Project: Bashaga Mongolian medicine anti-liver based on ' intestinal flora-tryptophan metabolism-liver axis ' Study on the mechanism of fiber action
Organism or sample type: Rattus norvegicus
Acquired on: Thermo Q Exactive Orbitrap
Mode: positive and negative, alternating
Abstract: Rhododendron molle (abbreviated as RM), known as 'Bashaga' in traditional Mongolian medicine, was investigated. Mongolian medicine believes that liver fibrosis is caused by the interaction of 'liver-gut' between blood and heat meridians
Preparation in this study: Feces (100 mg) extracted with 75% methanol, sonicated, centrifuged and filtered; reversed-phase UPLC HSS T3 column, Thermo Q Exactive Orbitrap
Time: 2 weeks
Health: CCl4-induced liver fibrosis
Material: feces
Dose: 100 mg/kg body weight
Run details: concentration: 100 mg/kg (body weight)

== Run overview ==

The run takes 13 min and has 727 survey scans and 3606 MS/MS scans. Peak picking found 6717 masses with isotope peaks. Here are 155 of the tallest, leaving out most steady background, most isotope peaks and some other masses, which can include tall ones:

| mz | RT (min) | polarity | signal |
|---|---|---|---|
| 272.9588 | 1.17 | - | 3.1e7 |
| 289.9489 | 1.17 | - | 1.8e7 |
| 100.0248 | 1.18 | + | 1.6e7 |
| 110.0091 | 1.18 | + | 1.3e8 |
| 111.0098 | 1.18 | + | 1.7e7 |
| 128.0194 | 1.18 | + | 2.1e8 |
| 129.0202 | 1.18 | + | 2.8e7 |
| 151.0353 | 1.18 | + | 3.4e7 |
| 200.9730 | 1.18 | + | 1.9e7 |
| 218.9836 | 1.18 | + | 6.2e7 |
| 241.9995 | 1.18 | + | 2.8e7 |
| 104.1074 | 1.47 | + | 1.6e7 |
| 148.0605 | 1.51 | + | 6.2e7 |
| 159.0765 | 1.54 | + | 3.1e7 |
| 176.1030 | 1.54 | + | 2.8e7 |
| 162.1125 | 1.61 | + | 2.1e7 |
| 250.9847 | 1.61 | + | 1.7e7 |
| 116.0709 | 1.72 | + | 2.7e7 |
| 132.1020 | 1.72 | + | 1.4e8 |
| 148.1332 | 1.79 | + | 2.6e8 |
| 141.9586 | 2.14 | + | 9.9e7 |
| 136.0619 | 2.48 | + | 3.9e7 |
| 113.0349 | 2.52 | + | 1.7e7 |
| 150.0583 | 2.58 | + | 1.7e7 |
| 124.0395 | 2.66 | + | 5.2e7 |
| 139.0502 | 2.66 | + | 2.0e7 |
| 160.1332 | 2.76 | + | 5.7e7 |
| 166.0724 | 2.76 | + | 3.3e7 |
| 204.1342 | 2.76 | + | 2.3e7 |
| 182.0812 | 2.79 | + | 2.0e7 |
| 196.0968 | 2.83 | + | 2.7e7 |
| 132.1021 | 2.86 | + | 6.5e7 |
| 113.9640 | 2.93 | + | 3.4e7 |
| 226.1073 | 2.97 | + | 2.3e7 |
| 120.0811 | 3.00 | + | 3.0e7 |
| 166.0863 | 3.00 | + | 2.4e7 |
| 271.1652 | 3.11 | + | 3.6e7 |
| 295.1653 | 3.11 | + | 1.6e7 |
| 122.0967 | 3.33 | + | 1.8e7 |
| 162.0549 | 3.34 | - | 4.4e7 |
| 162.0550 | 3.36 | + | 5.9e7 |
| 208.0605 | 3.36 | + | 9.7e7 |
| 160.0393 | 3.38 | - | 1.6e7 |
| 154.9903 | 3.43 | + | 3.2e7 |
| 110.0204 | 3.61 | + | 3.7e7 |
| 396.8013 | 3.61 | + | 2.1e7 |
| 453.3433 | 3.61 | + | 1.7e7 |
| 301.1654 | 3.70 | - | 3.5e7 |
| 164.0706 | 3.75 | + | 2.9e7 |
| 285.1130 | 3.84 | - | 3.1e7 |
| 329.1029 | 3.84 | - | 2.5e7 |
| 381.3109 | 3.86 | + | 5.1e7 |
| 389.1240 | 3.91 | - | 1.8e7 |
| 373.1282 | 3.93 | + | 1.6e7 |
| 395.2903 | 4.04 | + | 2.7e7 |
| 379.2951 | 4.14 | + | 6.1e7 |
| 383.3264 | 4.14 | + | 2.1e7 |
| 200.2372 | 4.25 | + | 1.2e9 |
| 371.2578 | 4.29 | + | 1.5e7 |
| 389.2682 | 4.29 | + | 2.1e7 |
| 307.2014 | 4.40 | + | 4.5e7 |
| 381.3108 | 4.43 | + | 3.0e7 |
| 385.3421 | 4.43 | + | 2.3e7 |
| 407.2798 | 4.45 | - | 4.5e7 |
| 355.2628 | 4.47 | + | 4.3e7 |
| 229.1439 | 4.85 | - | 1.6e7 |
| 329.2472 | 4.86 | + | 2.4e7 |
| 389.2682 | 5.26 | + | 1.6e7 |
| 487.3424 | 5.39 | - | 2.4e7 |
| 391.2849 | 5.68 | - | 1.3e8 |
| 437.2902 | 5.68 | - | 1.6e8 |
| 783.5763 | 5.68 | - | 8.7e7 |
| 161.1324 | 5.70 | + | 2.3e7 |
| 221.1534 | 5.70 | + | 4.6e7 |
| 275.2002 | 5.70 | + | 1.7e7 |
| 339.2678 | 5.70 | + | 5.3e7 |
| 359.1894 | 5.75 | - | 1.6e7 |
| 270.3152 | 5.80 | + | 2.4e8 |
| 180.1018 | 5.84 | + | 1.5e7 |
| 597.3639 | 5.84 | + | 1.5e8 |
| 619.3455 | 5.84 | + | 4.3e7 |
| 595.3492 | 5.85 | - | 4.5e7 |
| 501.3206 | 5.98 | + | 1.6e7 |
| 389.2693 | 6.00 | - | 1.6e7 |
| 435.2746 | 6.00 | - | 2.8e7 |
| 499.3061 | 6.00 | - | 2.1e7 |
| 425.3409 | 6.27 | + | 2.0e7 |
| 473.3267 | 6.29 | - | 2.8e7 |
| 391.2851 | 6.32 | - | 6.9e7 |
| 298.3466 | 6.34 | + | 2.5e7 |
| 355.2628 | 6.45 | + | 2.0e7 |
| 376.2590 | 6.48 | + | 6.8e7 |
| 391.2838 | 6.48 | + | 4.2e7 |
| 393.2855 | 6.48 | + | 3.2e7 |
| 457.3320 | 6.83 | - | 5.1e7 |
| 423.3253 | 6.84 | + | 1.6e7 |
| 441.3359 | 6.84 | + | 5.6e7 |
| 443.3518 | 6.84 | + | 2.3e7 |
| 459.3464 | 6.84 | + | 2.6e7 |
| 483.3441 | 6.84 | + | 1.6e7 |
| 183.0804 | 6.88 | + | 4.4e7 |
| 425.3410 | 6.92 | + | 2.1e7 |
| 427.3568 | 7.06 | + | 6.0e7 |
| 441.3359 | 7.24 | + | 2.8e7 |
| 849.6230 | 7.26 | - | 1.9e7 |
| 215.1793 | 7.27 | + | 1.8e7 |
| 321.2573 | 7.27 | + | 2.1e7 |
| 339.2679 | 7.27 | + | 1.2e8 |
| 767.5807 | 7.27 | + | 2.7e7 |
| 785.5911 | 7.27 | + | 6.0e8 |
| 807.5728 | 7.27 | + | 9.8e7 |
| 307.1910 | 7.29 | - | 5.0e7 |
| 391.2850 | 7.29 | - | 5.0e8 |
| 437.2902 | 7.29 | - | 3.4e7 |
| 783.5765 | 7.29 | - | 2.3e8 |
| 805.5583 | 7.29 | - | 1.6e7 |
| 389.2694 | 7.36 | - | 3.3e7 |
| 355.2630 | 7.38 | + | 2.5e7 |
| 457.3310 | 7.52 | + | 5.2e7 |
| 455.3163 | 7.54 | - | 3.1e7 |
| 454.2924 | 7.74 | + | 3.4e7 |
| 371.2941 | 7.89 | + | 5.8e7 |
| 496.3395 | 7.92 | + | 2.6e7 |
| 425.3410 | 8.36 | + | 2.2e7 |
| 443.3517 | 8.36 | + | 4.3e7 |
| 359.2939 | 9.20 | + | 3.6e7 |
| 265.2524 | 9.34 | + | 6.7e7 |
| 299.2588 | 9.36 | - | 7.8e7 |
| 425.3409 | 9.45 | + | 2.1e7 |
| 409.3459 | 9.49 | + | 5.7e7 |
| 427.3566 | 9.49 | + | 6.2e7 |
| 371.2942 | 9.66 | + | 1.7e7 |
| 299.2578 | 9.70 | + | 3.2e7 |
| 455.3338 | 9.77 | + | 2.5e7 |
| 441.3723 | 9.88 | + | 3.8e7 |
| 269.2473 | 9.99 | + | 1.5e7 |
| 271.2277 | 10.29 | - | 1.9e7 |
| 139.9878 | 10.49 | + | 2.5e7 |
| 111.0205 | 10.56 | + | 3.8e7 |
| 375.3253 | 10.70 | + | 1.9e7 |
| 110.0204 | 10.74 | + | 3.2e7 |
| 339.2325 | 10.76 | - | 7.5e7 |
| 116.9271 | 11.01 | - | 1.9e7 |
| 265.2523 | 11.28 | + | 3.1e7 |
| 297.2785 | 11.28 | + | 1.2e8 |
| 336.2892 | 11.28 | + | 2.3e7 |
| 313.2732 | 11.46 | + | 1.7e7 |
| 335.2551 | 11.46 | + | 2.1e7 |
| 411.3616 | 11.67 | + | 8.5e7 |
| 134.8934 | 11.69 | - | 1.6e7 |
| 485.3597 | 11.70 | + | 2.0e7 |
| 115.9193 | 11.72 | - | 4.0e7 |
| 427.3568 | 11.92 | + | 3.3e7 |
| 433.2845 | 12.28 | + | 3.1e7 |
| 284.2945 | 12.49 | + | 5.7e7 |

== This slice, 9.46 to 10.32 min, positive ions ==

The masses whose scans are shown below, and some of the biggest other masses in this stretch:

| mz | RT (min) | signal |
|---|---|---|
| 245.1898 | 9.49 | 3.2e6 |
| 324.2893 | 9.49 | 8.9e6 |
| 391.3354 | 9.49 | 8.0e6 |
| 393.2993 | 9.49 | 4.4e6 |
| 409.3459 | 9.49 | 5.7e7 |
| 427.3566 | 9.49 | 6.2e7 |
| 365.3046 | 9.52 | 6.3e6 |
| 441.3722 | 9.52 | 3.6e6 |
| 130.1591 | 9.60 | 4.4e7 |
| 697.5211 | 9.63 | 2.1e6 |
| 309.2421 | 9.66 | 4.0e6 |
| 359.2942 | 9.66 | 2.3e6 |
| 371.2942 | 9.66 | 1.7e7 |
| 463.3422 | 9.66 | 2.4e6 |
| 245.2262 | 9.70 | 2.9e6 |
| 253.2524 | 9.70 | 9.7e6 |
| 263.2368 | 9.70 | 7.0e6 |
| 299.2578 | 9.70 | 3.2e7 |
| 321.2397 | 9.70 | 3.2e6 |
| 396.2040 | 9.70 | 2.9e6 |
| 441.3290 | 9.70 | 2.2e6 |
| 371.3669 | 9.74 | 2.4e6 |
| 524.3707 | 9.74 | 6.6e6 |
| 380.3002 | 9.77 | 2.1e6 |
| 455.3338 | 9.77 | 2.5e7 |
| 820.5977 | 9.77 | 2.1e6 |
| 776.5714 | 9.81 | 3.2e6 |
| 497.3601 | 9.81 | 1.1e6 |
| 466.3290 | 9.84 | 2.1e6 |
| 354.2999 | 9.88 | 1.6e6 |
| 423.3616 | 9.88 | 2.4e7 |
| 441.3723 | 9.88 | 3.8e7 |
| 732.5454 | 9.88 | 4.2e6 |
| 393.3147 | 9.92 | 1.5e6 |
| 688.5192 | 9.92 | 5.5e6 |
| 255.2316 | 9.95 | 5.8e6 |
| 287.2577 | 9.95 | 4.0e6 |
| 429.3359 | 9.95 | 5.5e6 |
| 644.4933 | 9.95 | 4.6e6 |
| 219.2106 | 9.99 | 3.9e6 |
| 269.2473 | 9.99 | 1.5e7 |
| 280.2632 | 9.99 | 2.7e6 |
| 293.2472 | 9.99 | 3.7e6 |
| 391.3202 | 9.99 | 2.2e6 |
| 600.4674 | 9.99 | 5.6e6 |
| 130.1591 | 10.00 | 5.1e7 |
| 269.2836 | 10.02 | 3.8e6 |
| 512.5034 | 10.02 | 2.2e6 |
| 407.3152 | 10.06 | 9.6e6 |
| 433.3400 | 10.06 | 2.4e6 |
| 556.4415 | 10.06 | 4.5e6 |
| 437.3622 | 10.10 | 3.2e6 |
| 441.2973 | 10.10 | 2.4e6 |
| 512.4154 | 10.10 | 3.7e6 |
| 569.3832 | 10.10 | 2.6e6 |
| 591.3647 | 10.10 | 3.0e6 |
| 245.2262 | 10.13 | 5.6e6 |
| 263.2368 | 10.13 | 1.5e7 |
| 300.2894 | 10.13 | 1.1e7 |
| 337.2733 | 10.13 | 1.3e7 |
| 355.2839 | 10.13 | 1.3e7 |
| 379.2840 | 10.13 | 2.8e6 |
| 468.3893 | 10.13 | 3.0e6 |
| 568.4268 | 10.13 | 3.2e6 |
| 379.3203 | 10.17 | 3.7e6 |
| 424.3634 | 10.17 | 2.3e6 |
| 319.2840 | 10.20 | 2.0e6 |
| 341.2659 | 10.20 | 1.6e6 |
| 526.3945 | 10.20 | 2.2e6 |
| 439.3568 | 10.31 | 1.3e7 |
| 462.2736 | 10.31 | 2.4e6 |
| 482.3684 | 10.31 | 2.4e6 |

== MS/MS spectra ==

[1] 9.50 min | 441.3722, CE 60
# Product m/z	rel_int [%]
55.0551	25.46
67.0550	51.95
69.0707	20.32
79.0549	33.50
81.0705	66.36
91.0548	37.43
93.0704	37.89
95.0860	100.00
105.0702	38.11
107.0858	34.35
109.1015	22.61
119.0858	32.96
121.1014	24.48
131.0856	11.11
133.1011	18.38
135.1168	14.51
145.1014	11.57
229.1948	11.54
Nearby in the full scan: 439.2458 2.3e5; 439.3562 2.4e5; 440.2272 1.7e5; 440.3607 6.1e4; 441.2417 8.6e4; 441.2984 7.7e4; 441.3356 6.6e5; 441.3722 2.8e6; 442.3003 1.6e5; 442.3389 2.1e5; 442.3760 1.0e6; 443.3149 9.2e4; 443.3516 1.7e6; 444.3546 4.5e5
Ion C30H49O2+, likely [M+H]+ of C30H48O2; structure open.
Peak assignments:
  m/z 55.0551 C4H7+
  m/z 67.0550 C5H7+
  m/z 69.0707 C5H9+
  m/z 79.0549 C6H7+
  m/z 81.0705 C6H9+
  m/z 91.0548 C7H7+
  m/z 93.0704 C7H9+
  m/z 95.0860 C7H11+
  m/z 105.0702 C8H9+
  m/z 107.0858 C8H11+
  m/z 109.1015 C8H13+
  m/z 119.0858 C9H11+
  m/z 121.1014 C9H13+
  m/z 131.0856 C10H11+
  m/z 133.1011 C10H13+
  m/z 135.1168 C10H15+
  m/z 145.1014 C11H13+
Candidates for C30H48O2 [M+H]+, with the chance of each:
  Soyaspongenol C, CC1(C)C=CC2(C)CCC3(C)C(=CCC4C5(C)CCC(O)C(C)(CO)C5CCC43C)C2C1, p=0.08
  betulone, C=C(C)C1CCC2(CO)CCC3(C)C(CCC4C5(C)CCC(=O)C(C)(C)C5CCC43C)C12, p=0.08
  allobetulone, CC1(C)CCC23CCC4(C)C(CCC5C6(C)CCC(=O)C(C)(C)C6CCC54C)C2C1OC3, p=0.06
  none of these, p=0.78

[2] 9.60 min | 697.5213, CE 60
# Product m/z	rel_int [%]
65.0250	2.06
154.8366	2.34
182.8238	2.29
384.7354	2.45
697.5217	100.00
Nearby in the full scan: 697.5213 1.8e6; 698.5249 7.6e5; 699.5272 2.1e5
Likely inorganic or metal-containing ion.

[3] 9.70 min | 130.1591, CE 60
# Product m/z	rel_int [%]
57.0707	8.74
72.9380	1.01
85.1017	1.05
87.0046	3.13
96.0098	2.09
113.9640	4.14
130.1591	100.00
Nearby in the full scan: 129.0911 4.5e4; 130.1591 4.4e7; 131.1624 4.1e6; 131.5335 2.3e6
Tentative composition C8H20N+.

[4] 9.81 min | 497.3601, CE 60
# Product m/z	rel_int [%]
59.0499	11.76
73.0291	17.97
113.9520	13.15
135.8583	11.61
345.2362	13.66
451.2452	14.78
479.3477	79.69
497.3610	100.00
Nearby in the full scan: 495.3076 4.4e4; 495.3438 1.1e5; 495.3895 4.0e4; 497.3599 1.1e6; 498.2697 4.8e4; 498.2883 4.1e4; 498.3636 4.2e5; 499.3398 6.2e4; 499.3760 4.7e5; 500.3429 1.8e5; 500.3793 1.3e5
Tentative composition C30H50NaO4+. This scan alone may not settle the call.

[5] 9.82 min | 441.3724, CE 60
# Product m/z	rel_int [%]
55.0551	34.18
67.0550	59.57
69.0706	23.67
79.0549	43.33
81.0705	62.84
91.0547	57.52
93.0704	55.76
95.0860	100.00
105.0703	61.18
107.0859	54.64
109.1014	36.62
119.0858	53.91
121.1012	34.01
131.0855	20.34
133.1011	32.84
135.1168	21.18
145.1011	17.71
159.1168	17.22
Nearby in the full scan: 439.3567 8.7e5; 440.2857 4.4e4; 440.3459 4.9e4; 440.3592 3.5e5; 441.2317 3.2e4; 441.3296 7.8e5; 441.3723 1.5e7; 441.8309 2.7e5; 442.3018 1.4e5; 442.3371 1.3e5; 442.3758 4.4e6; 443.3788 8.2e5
Ion C30H49O2+, likely [M+H]+ of C30H48O2; structure open.
Peak assignments:
  m/z 55.0551 C4H7+
  m/z 67.0550 C5H7+
  m/z 69.0706 C5H9+
  m/z 79.0549 C6H7+
  m/z 81.0705 C6H9+
  m/z 91.0547 C7H7+
  m/z 93.0704 C7H9+
  m/z 95.0860 C7H11+
  m/z 105.0703 C8H9+
  m/z 107.0859 C8H11+
  m/z 109.1014 C8H13+
  m/z 119.0858 C9H11+
  m/z 121.1012 C9H13+
  m/z 131.0855 C10H11+
  m/z 133.1011 C10H13+
  m/z 135.1168 C10H15+
  m/z 145.1011 C11H13+
  m/z 159.1168 C12H15+
Candidates for C30H48O2 [M+H]+, with the chance of each:
  Soyaspongenol C, CC1(C)C=CC2(C)CCC3(C)C(=CCC4C5(C)CCC(O)C(C)(CO)C5CCC43C)C2C1, p=0.08
  betulone, C=C(C)C1CCC2(CO)CCC3(C)C(CCC4C5(C)CCC(=O)C(C)(C)C5CCC43C)C12, p=0.08
  allobetulone, CC1(C)CCC23CCC4(C)C(CCC5C6(C)CCC(=O)C(C)(C)C6CCC54C)C2C1OC3, p=0.06
  none of these, p=0.78

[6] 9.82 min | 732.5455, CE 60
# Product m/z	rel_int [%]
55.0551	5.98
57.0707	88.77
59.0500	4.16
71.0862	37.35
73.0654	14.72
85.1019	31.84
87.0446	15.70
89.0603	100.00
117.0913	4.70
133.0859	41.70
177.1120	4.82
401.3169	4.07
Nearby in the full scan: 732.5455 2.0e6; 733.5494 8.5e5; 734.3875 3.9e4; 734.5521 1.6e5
[M+NH4]+ of C36H74O13; a weak lead is CCCCCCCCCCCCOCCOCCOCCOCCOCCOCCOCCOCCOCCOCCOCCOCCO or something close to it.
Peak assignments:
  m/z 55.0551 C4H7+
  m/z 57.0707 C4H9+
  m/z 59.0500 C3H7O+
  m/z 71.0862 C5H11+
  m/z 73.0654 C4H9O+
  m/z 85.1019 C6H13+
  m/z 87.0446 C4H7O2+
  m/z 89.0603 C4H9O2+
  m/z 117.0913 C6H13O2+
  m/z 133.0859 C6H13O3+
  m/z 177.1120 C8H17O4+

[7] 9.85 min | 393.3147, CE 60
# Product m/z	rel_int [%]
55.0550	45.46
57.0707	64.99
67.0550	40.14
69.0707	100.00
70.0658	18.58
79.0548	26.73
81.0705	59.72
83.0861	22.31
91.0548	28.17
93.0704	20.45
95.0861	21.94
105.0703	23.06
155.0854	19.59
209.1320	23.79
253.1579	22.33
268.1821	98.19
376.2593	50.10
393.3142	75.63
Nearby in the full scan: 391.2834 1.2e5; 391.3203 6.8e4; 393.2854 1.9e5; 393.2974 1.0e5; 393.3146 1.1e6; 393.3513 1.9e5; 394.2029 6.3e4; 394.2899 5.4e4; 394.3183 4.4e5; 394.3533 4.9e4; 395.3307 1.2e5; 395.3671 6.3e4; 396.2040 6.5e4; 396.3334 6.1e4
Fragments with one fitting formula: 105.0703 C8H9+, 95.0861 C7H11+, 93.0704 C7H9+, 91.0548 C7H7+, 83.0861 C6H11+, 81.0705 C6H9+, 79.0548 C6H7+, 70.0658 C4H8N+. Possible markers: 91.0548 (benzyl or tropylium), 70.0658 (proline immonium).

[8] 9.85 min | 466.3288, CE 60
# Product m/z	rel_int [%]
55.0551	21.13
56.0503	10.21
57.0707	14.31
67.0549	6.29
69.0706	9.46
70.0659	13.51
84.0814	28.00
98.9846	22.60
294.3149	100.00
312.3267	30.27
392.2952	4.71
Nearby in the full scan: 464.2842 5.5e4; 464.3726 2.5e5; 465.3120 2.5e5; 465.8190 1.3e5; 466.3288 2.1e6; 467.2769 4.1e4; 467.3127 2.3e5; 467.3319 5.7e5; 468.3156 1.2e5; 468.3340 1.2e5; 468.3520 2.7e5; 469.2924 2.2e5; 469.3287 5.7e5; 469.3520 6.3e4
The ion is C23H49NO6P+. Likely class: Glycerophospholipids.
Peak assignments:
  m/z 55.0551 C4H7+
  m/z 56.0503 C3H6N+
  m/z 57.0707 C4H9+
  m/z 67.0549 C5H7+
  m/z 69.0706 C5H9+
  m/z 70.0659 C4H8N+
  m/z 84.0814 C5H10N+
  m/z 98.9846 H4O4P+
  m/z 312.3267 C20H42NO+
  m/z 392.2952 C20H43NO4P+

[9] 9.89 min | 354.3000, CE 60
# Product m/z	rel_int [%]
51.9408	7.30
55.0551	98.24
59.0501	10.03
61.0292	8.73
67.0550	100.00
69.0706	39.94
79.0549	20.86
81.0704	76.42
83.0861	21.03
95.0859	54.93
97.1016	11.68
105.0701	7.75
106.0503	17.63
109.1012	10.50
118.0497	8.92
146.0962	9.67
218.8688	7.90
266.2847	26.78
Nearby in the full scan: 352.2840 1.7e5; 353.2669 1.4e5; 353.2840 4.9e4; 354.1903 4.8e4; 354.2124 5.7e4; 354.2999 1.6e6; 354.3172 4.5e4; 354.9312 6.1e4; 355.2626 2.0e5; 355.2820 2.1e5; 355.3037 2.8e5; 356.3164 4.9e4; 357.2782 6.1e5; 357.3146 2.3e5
Ion C21H40NO3+, likely [M+H]+ of C21H39NO3; structure open.
Peak assignments:
  m/z 55.0551 C4H7+
  m/z 59.0501 C3H7O+
  m/z 61.0292 C2H5O2+
  m/z 67.0550 C5H7+
  m/z 69.0706 C5H9+
  m/z 79.0549 C6H7+
  m/z 81.0704 C6H9+
  m/z 83.0861 C6H11+
  m/z 95.0859 C7H11+
  m/z 97.1016 C7H13+
  m/z 105.0701 C8H9+
  m/z 106.0503 C3H8NO3+
  m/z 109.1012 C8H13+
  m/z 118.0497 C4H8NO3+
  m/z 146.0962 C10H12N+
  m/z 266.2847 C18H36N+
Candidates for C21H39NO3 [M+H]+, with the chance of each:
  CCCCCC=CCC=CCCCCCCCCNC(=O)C(O)CO (in silico), p=0.19
  none of these, p=0.81

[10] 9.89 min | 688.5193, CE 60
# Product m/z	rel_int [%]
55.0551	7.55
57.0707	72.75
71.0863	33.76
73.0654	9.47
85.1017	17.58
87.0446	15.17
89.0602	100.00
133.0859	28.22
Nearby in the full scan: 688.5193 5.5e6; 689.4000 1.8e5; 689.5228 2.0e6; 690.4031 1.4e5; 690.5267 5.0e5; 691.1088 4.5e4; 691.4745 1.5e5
[M+NH4]+ of C34H70O12; a weak lead is CCCCCCCCCCCCOCCOCCOCCOCCOCCOCCOCCOCCOCCOCCOCCO or something close to it.
Peak assignments:
  m/z 55.0551 C4H7+
  m/z 57.0707 C4H9+
  m/z 71.0863 C5H11+
  m/z 73.0654 C4H9O+
  m/z 85.1017 C6H13+
  m/z 87.0446 C4H7O2+
  m/z 89.0602 C4H9O2+
  m/z 133.0859 C6H13O3+

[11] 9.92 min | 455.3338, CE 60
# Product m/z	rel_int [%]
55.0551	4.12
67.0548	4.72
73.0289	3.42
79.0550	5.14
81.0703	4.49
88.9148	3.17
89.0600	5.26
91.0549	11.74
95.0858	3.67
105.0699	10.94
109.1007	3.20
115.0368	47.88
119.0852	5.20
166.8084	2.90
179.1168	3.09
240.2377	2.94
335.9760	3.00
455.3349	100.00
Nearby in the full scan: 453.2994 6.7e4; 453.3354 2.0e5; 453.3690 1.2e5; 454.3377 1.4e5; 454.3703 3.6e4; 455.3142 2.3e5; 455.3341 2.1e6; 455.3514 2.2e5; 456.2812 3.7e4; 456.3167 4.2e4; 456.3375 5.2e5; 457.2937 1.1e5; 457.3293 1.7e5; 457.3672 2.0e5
Tentative composition C24H48NaO6+.
Peak assignments:
  m/z 55.0551 C4H7+
  m/z 67.0548 C5H7+
  m/z 73.0289 C3H5O2+
  m/z 79.0550 C6H7+
  m/z 81.0703 C6H9+
  m/z 91.0549 C7H7+
  m/z 95.0858 C7H11+
  m/z 105.0699 C8H9+
  m/z 109.1007 C8H13+
  m/z 115.0368 C3H8NaO3+
  m/z 119.0852 C9H11+
  m/z 455.3349 C24H48NaO6+ precursor

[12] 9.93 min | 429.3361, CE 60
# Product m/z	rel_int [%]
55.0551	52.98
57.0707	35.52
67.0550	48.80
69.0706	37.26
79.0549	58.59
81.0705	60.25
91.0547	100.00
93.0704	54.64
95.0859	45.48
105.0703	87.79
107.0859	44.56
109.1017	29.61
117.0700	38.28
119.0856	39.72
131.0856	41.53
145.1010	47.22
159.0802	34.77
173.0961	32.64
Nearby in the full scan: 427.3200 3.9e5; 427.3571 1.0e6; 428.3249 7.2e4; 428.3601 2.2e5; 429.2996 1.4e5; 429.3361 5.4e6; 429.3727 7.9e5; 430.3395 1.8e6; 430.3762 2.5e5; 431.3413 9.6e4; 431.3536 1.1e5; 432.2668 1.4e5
Ion C28H45O3+, likely [M+H]+ of C28H44O3; structure open.
Peak assignments:
  m/z 55.0551 C4H7+
  m/z 57.0707 C4H9+
  m/z 67.0550 C5H7+
  m/z 69.0706 C5H9+
  m/z 79.0549 C6H7+
  m/z 81.0705 C6H9+
  m/z 91.0547 C7H7+
  m/z 93.0704 C7H9+
  m/z 95.0859 C7H11+
  m/z 105.0703 C8H9+
  m/z 107.0859 C8H11+
  m/z 109.1017 C8H13+
  m/z 117.0700 C9H9+
  m/z 119.0856 C9H11+
  m/z 131.0856 C10H11+
  m/z 145.1010 C11H13+
  m/z 159.0802 C11H11O+
  m/z 173.0961 C12H13O+
Candidates for C28H44O3 [M+H]+, with the chance of each:
  Ergosterol peroxide, CC(C)C(C)C=CC(C)C1CCC2C1(C)CCC1C23C=CC2(CC(O)CCC12C)OO3, p=0.30
  CC(C)CCCC(C)C1CCC2C3CC(=O)C4=CC5OCOC5CC4(C)C3CCC12C, p=0.06
  CC(=O)OC1CCC2=C(C1)C(=O)CC1C2CCC2(C)C(C(C)CCCC(C)C)CCC12, p=0.06
  none of these, p=0.58

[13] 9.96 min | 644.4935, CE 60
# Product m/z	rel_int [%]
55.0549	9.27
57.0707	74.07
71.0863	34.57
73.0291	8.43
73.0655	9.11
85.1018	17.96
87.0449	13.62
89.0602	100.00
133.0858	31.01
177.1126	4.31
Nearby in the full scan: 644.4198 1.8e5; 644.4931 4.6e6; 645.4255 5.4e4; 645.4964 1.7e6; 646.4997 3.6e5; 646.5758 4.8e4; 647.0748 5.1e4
[M+NH4]+ of C32H66O11; a weak lead is CCCCCCCCCCCCOCCOCCOCCOCCOCCOCCOCCOCCOCCOCCO or something close to it.
Peak assignments:
  m/z 55.0549 C4H7+
  m/z 57.0707 C4H9+
  m/z 71.0863 C5H11+
  m/z 73.0291 C3H5O2+
  m/z 73.0655 C4H9O+
  m/z 85.1018 C6H13+
  m/z 87.0449 C4H7O2+
  m/z 89.0602 C4H9O2+
  m/z 133.0858 C6H13O3+
  m/z 177.1126 C8H17O4+

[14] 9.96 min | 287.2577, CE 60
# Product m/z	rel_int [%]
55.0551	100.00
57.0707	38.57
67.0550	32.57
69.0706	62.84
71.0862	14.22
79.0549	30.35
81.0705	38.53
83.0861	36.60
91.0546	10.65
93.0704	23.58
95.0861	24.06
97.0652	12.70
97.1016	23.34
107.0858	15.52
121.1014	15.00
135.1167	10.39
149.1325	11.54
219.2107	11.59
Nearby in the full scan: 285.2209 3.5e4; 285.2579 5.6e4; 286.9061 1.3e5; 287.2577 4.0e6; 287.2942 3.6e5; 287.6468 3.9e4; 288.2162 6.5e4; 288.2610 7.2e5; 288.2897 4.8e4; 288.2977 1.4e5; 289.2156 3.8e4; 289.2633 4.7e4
Ion C17H35O3+, likely [M+H]+ of C17H34O3; structure open.
Peak assignments:
  m/z 55.0551 C4H7+
  m/z 57.0707 C4H9+
  m/z 67.0550 C5H7+
  m/z 69.0706 C5H9+
  m/z 71.0862 C5H11+
  m/z 79.0549 C6H7+
  m/z 81.0705 C6H9+
  m/z 83.0861 C6H11+
  m/z 91.0546 C7H7+
  m/z 93.0704 C7H9+
  m/z 95.0861 C7H11+
  m/z 97.0652 C6H9O+
  m/z 97.1016 C7H13+
  m/z 107.0858 C8H11+
  m/z 121.1014 C9H13+
  m/z 135.1167 C10H15+
  m/z 149.1325 C11H17+
  m/z 219.2107 C16H27+
Candidates for C17H34O3 [M+H]+, with the chance of each:
  methyl 10-hydroxyhexadecanoate, CCCCCCC(O)CCCCCCCCC(=O)OC, p=0.05
  methyl 9-hydroxyhexadecanoate, CCCCCCCC(O)CCCCCCCC(=O)OC, p=0.05
  Methyl 16-hydroxyhexadecanoate, COC(=O)CCCCCCCCCCCCCCCO, p=0.04
  methyl 8-hydroxyhexadecanoate, CCCCCCCCC(O)CCCCCCC(=O)OC, p=0.03
  methyl 7-hydroxyhexadecanoate, CCCCCCCCCC(O)CCCCCC(=O)OC, p=0.03
  none of these, p=0.80

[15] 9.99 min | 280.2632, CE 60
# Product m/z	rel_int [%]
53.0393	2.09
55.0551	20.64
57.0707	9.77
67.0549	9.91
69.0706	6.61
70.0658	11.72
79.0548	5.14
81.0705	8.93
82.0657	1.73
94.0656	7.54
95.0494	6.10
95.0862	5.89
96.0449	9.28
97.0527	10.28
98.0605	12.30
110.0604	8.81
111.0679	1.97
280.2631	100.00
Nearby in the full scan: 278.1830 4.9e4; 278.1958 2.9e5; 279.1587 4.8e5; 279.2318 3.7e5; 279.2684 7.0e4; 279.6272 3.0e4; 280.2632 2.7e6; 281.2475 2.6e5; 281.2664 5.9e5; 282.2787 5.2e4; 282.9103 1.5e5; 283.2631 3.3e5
Ion C18H34NO+, likely [M+H]+ of C18H33NO; structure open.
Peak assignments:
  m/z 53.0393 C4H5+
  m/z 55.0551 C4H7+
  m/z 57.0707 C4H9+
  m/z 67.0549 C5H7+
  m/z 69.0706 C5H9+
  m/z 70.0658 C4H8N+
  m/z 79.0548 C6H7+
  m/z 81.0705 C6H9+
  m/z 82.0657 C5H8N+
  m/z 94.0656 C6H8N+
  m/z 95.0494 C6H7O+
  m/z 95.0862 C7H11+
  m/z 96.0449 C5H6NO+
  m/z 98.0605 C5H8NO+
  m/z 110.0604 C6H8NO+
  m/z 280.2631 C18H34NO+ precursor

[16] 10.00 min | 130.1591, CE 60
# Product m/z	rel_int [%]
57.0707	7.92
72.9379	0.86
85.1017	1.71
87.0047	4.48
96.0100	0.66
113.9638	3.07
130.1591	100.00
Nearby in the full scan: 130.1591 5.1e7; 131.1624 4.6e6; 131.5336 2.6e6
Tentative composition C8H20N+.
Peak assignments:
  m/z 57.0707 C4H9+
  m/z 85.1017 C6H13+
  m/z 130.1591 C8H20N+ precursor

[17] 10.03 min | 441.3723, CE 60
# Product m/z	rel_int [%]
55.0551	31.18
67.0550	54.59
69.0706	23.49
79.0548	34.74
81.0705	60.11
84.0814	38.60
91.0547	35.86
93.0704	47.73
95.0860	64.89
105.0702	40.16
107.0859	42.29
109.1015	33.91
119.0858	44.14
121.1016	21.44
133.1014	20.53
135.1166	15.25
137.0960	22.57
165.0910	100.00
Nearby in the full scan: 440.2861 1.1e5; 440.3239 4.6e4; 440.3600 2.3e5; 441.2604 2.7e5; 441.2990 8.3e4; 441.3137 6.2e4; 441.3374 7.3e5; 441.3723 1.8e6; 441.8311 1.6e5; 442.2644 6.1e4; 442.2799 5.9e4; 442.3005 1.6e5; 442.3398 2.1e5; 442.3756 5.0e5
Fragments with one fitting formula: 133.1014 C10H13+, 121.1016 C9H13+, 119.0858 C9H11+, 109.1015 C8H13+, 107.0859 C8H11+, 105.0702 C8H9+, 95.0860 C7H11+, 93.0704 C7H9+, 91.0547 C7H7+, 84.0814 C5H10N+, 81.0705 C6H9+, 79.0548 C6H7+, 69.0706 C5H9+, 67.0550 C5H7+. Possible markers: 91.0547 (benzyl or tropylium), 84.0814 (lysine or pipecolate immonium).

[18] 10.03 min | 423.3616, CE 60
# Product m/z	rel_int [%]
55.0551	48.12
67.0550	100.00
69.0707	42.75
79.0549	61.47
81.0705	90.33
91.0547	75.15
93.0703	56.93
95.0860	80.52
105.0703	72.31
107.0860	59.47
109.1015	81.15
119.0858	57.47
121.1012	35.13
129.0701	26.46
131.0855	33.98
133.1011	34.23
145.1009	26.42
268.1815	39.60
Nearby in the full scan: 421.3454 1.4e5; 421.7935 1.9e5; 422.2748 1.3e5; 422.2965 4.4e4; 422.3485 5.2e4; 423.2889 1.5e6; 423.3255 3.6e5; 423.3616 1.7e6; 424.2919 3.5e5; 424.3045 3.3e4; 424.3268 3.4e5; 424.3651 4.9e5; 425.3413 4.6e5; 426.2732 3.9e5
This mass peaks at the same time as that of scan 5, and the two masses fit one molecule, C30H48O2, as [M+H]+ there and [M+H-H2O]+ here. So this ion is probably C30H47O+.
Peak assignments:
  m/z 55.0551 C4H7+
  m/z 67.0550 C5H7+
  m/z 69.0707 C5H9+
  m/z 79.0549 C6H7+
  m/z 81.0705 C6H9+
  m/z 91.0547 C7H7+
  m/z 93.0703 C7H9+
  m/z 95.0860 C7H11+
  m/z 105.0703 C8H9+
  m/z 107.0860 C8H11+
  m/z 109.1015 C8H13+
  m/z 119.0858 C9H11+
  m/z 121.1012 C9H13+
  m/z 129.0701 C10H9+
  m/z 131.0855 C10H11+
  m/z 133.1011 C10H13+
  m/z 145.1009 C11H13+

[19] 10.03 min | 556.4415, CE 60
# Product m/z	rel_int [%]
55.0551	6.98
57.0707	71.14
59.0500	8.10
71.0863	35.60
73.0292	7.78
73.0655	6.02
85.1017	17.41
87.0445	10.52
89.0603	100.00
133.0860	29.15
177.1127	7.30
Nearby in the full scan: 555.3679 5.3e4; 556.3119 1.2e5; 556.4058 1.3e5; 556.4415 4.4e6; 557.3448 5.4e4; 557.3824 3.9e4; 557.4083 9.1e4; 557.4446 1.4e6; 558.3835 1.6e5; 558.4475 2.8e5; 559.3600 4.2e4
Likely Octaethylene glycol monododecyl ether, CCCCCCCCCCCCOCCOCCOCCOCCOCCOCCOCCOCCO or a close isomer (C28H58O9, [M+NH4]+). Likely class: Organooxygen compounds.
Peak assignments:
  m/z 55.0551 C4H7+
  m/z 57.0707 C4H9+
  m/z 59.0500 C3H7O+
  m/z 71.0863 C5H11+
  m/z 73.0292 C3H5O2+
  m/z 73.0655 C4H9O+
  m/z 85.1017 C6H13+
  m/z 87.0445 C4H7O2+
  m/z 89.0603 C4H9O2+
  m/z 133.0860 C6H13O3+
  m/z 177.1127 C8H17O4+

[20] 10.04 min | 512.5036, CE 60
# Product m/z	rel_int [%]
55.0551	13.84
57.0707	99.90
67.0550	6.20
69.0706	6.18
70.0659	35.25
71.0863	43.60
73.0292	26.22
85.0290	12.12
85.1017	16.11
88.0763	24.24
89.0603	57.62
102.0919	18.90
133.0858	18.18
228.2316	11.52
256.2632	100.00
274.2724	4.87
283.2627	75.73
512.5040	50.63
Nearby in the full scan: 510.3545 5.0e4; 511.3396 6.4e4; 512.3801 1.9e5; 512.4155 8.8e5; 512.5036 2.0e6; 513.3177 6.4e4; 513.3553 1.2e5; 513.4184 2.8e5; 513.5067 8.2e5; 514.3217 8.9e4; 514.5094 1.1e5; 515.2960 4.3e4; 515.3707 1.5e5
The ion is C32H66NO3+. Likely class: Fatty Acyls.
Peak assignments:
  m/z 55.0551 C4H7+
  m/z 57.0707 C4H9+
  m/z 67.0550 C5H7+
  m/z 69.0706 C5H9+
  m/z 71.0863 C5H11+
  m/z 73.0292 C3H5O2+
  m/z 85.0290 C4H5O2+
  m/z 85.1017 C6H13+
  m/z 512.5040 C32H66NO3+ precursor

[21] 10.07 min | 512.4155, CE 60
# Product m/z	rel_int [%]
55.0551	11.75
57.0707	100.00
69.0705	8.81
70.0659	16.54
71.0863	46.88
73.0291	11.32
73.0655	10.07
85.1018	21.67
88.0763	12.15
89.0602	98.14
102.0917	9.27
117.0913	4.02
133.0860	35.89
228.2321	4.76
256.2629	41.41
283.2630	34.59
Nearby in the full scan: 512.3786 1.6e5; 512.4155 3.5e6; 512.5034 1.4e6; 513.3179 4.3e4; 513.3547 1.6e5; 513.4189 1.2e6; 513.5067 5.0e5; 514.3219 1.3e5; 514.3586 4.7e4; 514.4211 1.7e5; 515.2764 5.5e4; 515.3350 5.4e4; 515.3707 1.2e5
[M+NH4]+ of C26H54O8; a weak lead is Dodecylheptaglycol, CCCCCCCCCCCCOCCOCCOCCOCCOCCOCCOCCO or something close to it.
Peak assignments:
  m/z 55.0551 C4H7+
  m/z 57.0707 C4H9+
  m/z 69.0705 C5H9+
  m/z 71.0863 C5H11+
  m/z 73.0291 C3H5O2+
  m/z 73.0655 C4H9O+
  m/z 85.1018 C6H13+
  m/z 89.0602 C4H9O2+
  m/z 117.0913 C6H13O2+
  m/z 133.0860 C6H13O3+

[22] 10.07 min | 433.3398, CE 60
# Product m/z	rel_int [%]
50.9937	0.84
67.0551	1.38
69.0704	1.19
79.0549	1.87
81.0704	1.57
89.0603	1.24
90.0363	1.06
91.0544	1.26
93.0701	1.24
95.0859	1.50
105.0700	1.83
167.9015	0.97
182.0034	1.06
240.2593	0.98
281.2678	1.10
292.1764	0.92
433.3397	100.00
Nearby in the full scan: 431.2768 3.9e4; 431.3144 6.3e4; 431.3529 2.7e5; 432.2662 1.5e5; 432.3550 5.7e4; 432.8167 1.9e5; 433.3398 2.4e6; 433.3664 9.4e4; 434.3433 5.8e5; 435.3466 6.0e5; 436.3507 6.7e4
Ion C24H46N2NaO3+, likely [M+Na]+ of C24H46N2O3; structure open. Another ion of the same compound would help confirm this.
Peak assignments:
  m/z 67.0551 C5H7+
  m/z 69.0704 C5H9+
  m/z 79.0549 C6H7+
  m/z 81.0704 C6H9+
  m/z 91.0544 C7H7+
  m/z 93.0701 C7H9+
  m/z 95.0859 C7H11+
  m/z 105.0700 C8H9+
  m/z 433.3397 C24H46N2NaO3+ precursor

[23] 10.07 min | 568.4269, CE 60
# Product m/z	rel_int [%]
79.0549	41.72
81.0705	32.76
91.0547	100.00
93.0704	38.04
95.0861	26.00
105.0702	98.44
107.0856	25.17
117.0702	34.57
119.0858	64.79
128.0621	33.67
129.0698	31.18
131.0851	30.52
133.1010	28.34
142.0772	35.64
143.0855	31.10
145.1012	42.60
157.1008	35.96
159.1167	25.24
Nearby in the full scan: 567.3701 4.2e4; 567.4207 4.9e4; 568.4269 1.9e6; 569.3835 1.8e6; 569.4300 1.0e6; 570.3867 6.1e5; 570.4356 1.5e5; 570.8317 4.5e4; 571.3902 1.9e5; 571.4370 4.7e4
Fragments with one fitting formula: 119.0858 C9H11+, 117.0702 C9H9+, 107.0856 C8H11+, 105.0702 C8H9+, 95.0861 C7H11+, 93.0704 C7H9+, 91.0547 C7H7+, 81.0705 C6H9+, 79.0549 C6H7+. Possible markers: 91.0547 (benzyl or tropylium).

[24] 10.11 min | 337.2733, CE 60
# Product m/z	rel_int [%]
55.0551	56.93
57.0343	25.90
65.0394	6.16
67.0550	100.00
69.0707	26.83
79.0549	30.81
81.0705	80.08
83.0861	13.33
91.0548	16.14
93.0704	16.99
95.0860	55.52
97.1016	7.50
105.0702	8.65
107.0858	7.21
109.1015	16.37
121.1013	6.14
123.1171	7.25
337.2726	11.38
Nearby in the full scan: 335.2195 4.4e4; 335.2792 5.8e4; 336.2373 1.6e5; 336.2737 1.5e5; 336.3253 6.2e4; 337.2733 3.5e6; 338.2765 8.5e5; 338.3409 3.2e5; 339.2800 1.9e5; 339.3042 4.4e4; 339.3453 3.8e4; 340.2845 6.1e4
Probably MG 18:2, C21H38O4, as [M+H-H2O]+.
Peak assignments:
  m/z 55.0551 C4H7+
  m/z 57.0343 C3H5O+
  m/z 65.0394 C5H5+
  m/z 67.0550 C5H7+
  m/z 69.0707 C5H9+
  m/z 79.0549 C6H7+
  m/z 81.0705 C6H9+
  m/z 83.0861 C6H11+
  m/z 91.0548 C7H7+
  m/z 93.0704 C7H9+
  m/z 95.0860 C7H11+
  m/z 97.1016 C7H13+
  m/z 105.0702 C8H9+
  m/z 107.0858 C8H11+
  m/z 109.1015 C8H13+
  m/z 121.1013 C9H13+
  m/z 123.1171 C9H15+
  m/z 337.2726 C21H37O3+ precursor

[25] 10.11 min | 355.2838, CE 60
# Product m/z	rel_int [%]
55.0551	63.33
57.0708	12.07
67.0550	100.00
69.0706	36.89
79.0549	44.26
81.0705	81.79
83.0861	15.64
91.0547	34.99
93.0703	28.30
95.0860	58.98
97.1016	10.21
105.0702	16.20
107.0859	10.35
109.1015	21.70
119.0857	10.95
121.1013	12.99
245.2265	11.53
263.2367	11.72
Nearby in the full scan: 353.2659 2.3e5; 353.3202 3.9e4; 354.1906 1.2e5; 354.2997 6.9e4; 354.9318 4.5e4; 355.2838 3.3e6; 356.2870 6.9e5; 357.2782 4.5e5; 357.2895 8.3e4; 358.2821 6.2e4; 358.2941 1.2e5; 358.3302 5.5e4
Elutes with scan 24, and together they fit one molecule, C21H38O4, as [M+H-H2O]+ there and [M+H]+ here. That would make the ion C21H39O4+.
Peak assignments:
  m/z 55.0551 C4H7+
  m/z 57.0708 C4H9+
  m/z 67.0550 C5H7+
  m/z 69.0706 C5H9+
  m/z 79.0549 C6H7+
  m/z 81.0705 C6H9+
  m/z 83.0861 C6H11+
  m/z 91.0547 C7H7+
  m/z 93.0703 C7H9+
  m/z 95.0860 C7H11+
  m/z 97.1016 C7H13+
  m/z 105.0702 C8H9+
  m/z 107.0859 C8H11+
  m/z 109.1015 C8H13+
  m/z 119.0857 C9H11+
  m/z 121.1013 C9H13+
  m/z 245.2265 C18H29+

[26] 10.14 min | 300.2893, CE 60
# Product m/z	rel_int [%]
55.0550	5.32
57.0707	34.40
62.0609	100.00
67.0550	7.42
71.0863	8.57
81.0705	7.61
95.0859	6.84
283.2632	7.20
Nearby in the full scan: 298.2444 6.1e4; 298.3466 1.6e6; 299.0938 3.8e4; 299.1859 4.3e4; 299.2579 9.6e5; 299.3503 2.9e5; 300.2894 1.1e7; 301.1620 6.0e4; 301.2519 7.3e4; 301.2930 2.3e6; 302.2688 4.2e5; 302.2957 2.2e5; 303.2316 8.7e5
Likely Palmitoylethanolamide, CCCCCCCCCCCCCCCC(=O)NCCO or a close isomer (C18H37NO2, [M+H]+).
Peak assignments:
  m/z 55.0550 C4H7+
  m/z 57.0707 C4H9+
  m/z 62.0609 C2H8NO+
  m/z 67.0550 C5H7+
  m/z 71.0863 C5H11+
  m/z 81.0705 C6H9+
  m/z 95.0859 C7H11+

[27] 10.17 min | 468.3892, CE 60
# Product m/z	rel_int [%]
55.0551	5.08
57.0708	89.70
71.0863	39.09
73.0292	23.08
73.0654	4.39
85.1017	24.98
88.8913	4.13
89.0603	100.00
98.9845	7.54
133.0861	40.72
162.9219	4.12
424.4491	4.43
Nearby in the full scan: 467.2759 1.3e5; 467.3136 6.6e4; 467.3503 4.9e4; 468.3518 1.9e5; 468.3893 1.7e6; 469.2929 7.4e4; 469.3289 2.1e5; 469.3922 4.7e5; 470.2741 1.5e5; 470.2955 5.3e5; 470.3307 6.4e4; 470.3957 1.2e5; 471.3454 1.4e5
[M+NH4]+ of C24H50O7; a weak lead is Hexaethylene glycol monododecyl ether, CCCCCCCCCCCCOCCOCCOCCOCCOCCOCCO or something close to it. Likely class: Organooxygen compounds.
Peak assignments:
  m/z 55.0551 C4H7+
  m/z 57.0708 C4H9+
  m/z 71.0863 C5H11+
  m/z 73.0292 C3H5O2+
  m/z 73.0654 C4H9O+
  m/z 85.1017 C6H13+

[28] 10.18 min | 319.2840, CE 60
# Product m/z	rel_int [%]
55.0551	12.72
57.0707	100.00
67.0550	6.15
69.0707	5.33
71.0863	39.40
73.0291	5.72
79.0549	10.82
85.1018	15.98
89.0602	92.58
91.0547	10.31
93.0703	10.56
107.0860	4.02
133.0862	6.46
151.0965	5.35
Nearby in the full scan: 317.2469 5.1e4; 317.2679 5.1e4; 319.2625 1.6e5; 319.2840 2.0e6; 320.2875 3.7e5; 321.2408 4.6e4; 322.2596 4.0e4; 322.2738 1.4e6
[M+H]+ of Triethylene Glycol Monododecyl Ether (C18H38O4); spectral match. C(CCCCCC)CCCCCOCCOCCOCCO Chain isomers are possible.
Peak assignments:
  m/z 57.0707 C4H9+
  m/z 69.0707 C5H9+
  m/z 71.0863 C5H11+
  m/z 85.1018 C6H13+
  m/z 151.0965 C6H15O4+

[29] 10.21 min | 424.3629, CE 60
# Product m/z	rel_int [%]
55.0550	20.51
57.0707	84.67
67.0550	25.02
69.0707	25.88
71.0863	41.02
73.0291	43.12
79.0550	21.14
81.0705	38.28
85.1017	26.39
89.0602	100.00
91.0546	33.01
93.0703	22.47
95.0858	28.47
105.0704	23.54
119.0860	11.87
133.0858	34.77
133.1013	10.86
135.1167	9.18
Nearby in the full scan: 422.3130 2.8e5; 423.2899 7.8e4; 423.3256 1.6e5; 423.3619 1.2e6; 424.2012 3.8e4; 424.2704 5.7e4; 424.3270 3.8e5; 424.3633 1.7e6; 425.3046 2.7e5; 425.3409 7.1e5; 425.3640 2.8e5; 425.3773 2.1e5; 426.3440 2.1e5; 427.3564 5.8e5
[M+NH4]+ of C22H46O6; a weak lead is Laureth-5, CCCCCCCCCCCCOCCOCCOCCOCCOCCO or something close to it.
Peak assignments:
  m/z 55.0550 C4H7+
  m/z 57.0707 C4H9+
  m/z 67.0550 C5H7+
  m/z 69.0707 C5H9+
  m/z 71.0863 C5H11+
  m/z 73.0291 C3H5O2+
  m/z 79.0550 C6H7+
  m/z 81.0705 C6H9+
  m/z 85.1017 C6H13+
  m/z 91.0546 C7H7+
  m/z 93.0703 C7H9+
  m/z 95.0858 C7H11+
  m/z 105.0704 C8H9+
  m/z 119.0860 C9H11+
  m/z 133.1013 C10H13+
  m/z 135.1167 C10H15+
Candidates for C22H46O6 [M+NH4]+, with the chance of each:
  Laureth-5, CCCCCCCCCCCCOCCOCCOCCOCCOCCO, p=0.47
  none of these, p=0.53

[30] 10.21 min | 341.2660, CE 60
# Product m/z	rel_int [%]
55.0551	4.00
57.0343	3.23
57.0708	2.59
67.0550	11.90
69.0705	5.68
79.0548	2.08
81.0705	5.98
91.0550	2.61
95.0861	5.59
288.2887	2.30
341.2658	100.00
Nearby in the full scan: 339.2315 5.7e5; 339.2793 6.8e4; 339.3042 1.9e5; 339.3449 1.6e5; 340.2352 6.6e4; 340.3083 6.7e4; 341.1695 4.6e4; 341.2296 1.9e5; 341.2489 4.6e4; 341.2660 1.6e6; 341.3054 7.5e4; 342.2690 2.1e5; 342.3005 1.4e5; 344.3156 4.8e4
Appears at about the same time as scan 28, and the two masses fit one molecule, C18H38O4, as [M+H]+ there and [M+Na]+ here. Likely Triethylene Glycol Monododecyl Ether, CCCCCCCCCCCCOCCOCCOCCO or a close isomer (C18H38O4, [M+Na]+). Another ion of the same compound would help confirm this.
Peak assignments:
  m/z 55.0551 C4H7+
  m/z 57.0343 C3H5O+
  m/z 57.0708 C4H9+
  m/z 67.0550 C5H7+
  m/z 69.0705 C5H9+
  m/z 79.0548 C6H7+
  m/z 81.0705 C6H9+
  m/z 91.0550 C7H7+
  m/z 95.0861 C7H11+
  m/z 341.2658 C18H38NaO4+ precursor

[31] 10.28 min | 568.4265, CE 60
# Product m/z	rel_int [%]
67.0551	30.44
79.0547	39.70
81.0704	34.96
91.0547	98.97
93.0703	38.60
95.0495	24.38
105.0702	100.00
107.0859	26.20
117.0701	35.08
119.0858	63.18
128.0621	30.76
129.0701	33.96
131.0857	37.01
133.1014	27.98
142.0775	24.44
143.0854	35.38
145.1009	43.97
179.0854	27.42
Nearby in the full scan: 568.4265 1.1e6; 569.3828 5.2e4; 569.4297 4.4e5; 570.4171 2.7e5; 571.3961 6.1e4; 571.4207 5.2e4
Fragments with one fitting formula: 133.1014 C10H13+, 131.0857 C10H11+, 129.0701 C10H9+, 119.0858 C9H11+, 117.0701 C9H9+, 107.0859 C8H11+, 105.0702 C8H9+, 95.0495 C6H7O+, 93.0703 C7H9+, 91.0547 C7H7+, 81.0704 C6H9+, 79.0547 C6H7+. Possible markers: 91.0547 (benzyl or tropylium).

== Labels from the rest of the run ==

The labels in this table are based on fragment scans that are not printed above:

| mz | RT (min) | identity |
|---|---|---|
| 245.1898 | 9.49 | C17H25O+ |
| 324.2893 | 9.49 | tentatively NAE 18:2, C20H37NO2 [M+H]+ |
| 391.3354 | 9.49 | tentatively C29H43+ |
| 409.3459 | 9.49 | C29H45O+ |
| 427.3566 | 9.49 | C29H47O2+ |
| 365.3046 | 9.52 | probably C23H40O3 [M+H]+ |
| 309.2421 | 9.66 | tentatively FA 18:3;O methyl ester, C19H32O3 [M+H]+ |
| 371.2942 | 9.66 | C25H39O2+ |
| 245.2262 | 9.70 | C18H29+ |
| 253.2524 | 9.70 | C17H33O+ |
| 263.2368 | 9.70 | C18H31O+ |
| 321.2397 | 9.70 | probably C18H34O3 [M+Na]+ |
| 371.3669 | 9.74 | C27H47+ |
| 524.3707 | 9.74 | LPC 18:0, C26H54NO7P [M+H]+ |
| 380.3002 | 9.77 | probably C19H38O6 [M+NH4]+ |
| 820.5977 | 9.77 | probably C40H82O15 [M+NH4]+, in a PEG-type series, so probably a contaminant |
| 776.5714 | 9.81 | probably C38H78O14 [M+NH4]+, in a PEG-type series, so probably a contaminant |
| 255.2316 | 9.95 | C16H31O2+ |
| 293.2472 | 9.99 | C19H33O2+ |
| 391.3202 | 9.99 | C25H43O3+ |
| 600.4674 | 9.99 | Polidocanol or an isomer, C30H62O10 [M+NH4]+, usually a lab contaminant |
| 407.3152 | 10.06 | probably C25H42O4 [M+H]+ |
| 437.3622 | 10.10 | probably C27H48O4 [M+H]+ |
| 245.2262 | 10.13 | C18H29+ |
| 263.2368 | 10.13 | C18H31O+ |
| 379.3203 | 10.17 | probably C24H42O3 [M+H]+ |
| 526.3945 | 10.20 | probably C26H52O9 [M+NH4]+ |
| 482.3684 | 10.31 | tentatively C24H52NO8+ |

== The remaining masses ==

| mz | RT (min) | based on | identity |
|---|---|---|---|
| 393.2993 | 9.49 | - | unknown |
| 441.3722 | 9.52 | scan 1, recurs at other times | probably C30H48O2 [M+H]+ (perhaps background, or a peak's tail) |
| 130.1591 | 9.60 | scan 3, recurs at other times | tentatively C8H20N+ (perhaps background, or a peak's tail) |
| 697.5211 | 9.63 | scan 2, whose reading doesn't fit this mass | unknown |
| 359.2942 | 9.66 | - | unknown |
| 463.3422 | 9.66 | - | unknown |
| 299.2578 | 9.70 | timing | probably [M+H]+ of the molecule that gives 321.2397 (C18H34O3) |
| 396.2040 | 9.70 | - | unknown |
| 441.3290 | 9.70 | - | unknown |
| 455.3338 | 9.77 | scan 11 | tentatively C24H48NaO6+ |
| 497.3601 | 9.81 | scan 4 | tentatively C30H50NaO4+ |
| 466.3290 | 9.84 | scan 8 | C23H49NO6P+ |
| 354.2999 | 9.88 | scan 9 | probably C21H39NO3 [M+H]+ |
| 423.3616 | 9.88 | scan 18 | tentatively C30H47O+ (the spectrum may be mixed) |
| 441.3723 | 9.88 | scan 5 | probably C30H48O2 [M+H]+ |
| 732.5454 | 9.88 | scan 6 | tentatively CCCCCCCCCCCCOCCOCCOCCOCCOCCOCCOCCOCCOCCOCCOCCOCCO or an isomer, C36H74O13 [M+NH4]+, usually a lab contaminant |
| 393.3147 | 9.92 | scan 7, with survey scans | probably an isotope peak of 391.3202 |
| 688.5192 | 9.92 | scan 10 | tentatively CCCCCCCCCCCCOCCOCCOCCOCCOCCOCCOCCOCCOCCOCCOCCO or an isomer, C34H70O12 [M+NH4]+, usually a lab contaminant |
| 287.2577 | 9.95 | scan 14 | probably C17H34O3 [M+H]+ |
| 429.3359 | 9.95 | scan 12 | probably C28H44O3 [M+H]+ |
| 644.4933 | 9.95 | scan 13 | tentatively CCCCCCCCCCCCOCCOCCOCCOCCOCCOCCOCCOCCOCCOCCO or an isomer, C32H66O11 [M+NH4]+, usually a lab contaminant |
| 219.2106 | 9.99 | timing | probably an in-source fragment of the molecule that gives 287.2577 (C17H34O3) |
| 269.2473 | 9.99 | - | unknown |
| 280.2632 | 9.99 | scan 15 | probably C18H33NO [M+H]+ |
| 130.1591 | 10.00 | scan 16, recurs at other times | tentatively C8H20N+ (perhaps background, or a peak's tail) |
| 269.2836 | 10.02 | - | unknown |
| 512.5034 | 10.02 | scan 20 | C32H66NO3+ |
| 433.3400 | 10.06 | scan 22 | probably C24H46N2O3 [M+Na]+ |
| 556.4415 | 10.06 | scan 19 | likely Octaethylene glycol monododecyl ether or an isomer, C28H58O9 [M+NH4]+, usually a lab contaminant |
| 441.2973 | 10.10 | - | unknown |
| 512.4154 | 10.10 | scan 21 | tentatively Dodecylheptaglycol or an isomer, C26H54O8 [M+NH4]+, usually a lab contaminant |
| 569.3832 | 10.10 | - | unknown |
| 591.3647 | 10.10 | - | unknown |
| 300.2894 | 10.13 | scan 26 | likely Palmitoylethanolamide or an isomer, C18H37NO2 [M+H]+ |
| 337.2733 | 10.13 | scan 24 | likely MG 18:2, C21H38O4 [M+H-H2O]+ |
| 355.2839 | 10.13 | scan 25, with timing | probably [M+H]+ of the molecule that gives 337.2733 (likely MG 18:2) |
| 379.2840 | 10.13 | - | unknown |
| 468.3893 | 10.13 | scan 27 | tentatively Hexaethylene glycol monododecyl ether or an isomer, C24H50O7 [M+NH4]+, usually a lab contaminant |
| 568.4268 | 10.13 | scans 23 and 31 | unknown |
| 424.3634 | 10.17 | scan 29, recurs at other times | tentatively Laureth-5 or an isomer, C22H46O6 [M+NH4]+, usually a lab contaminant (perhaps background, or a peak's tail) |
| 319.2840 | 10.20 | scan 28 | putatively Triethylene Glycol Monododecyl Ether or an isomer, C18H38O4 [M+H]+, usually a lab contaminant |
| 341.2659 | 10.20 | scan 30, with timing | probably [M+Na]+ of the molecule that gives 319.2840 (putatively Triethylene Glycol Monododecyl Ether or an isomer), usually a lab contaminant |
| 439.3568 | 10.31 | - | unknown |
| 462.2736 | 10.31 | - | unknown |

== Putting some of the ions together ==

- At 9.70 min, 2 masses probably come from one molecule, C18H34O3: 321.2397 [M+Na]+ and 299.2578 [M+H]+.
- At 9.95 min, 2 masses probably come from one molecule, C17H34O3: 287.2577 [M+H]+ and 219.2106 fragment.
- At 10.13 min, 2 masses probably come from one molecule, likely MG 18:2 (C21H38O4): 337.2733 [M+H-H2O]+ and 355.2839 [M+H]+.
- At 10.20 min, 2 masses probably come from one molecule, putatively Triethylene Glycol Monododecyl Ether or an isomer (C18H38O4), usually a lab contaminant: 319.2840 [M+H]+ and 341.2659 [M+Na]+.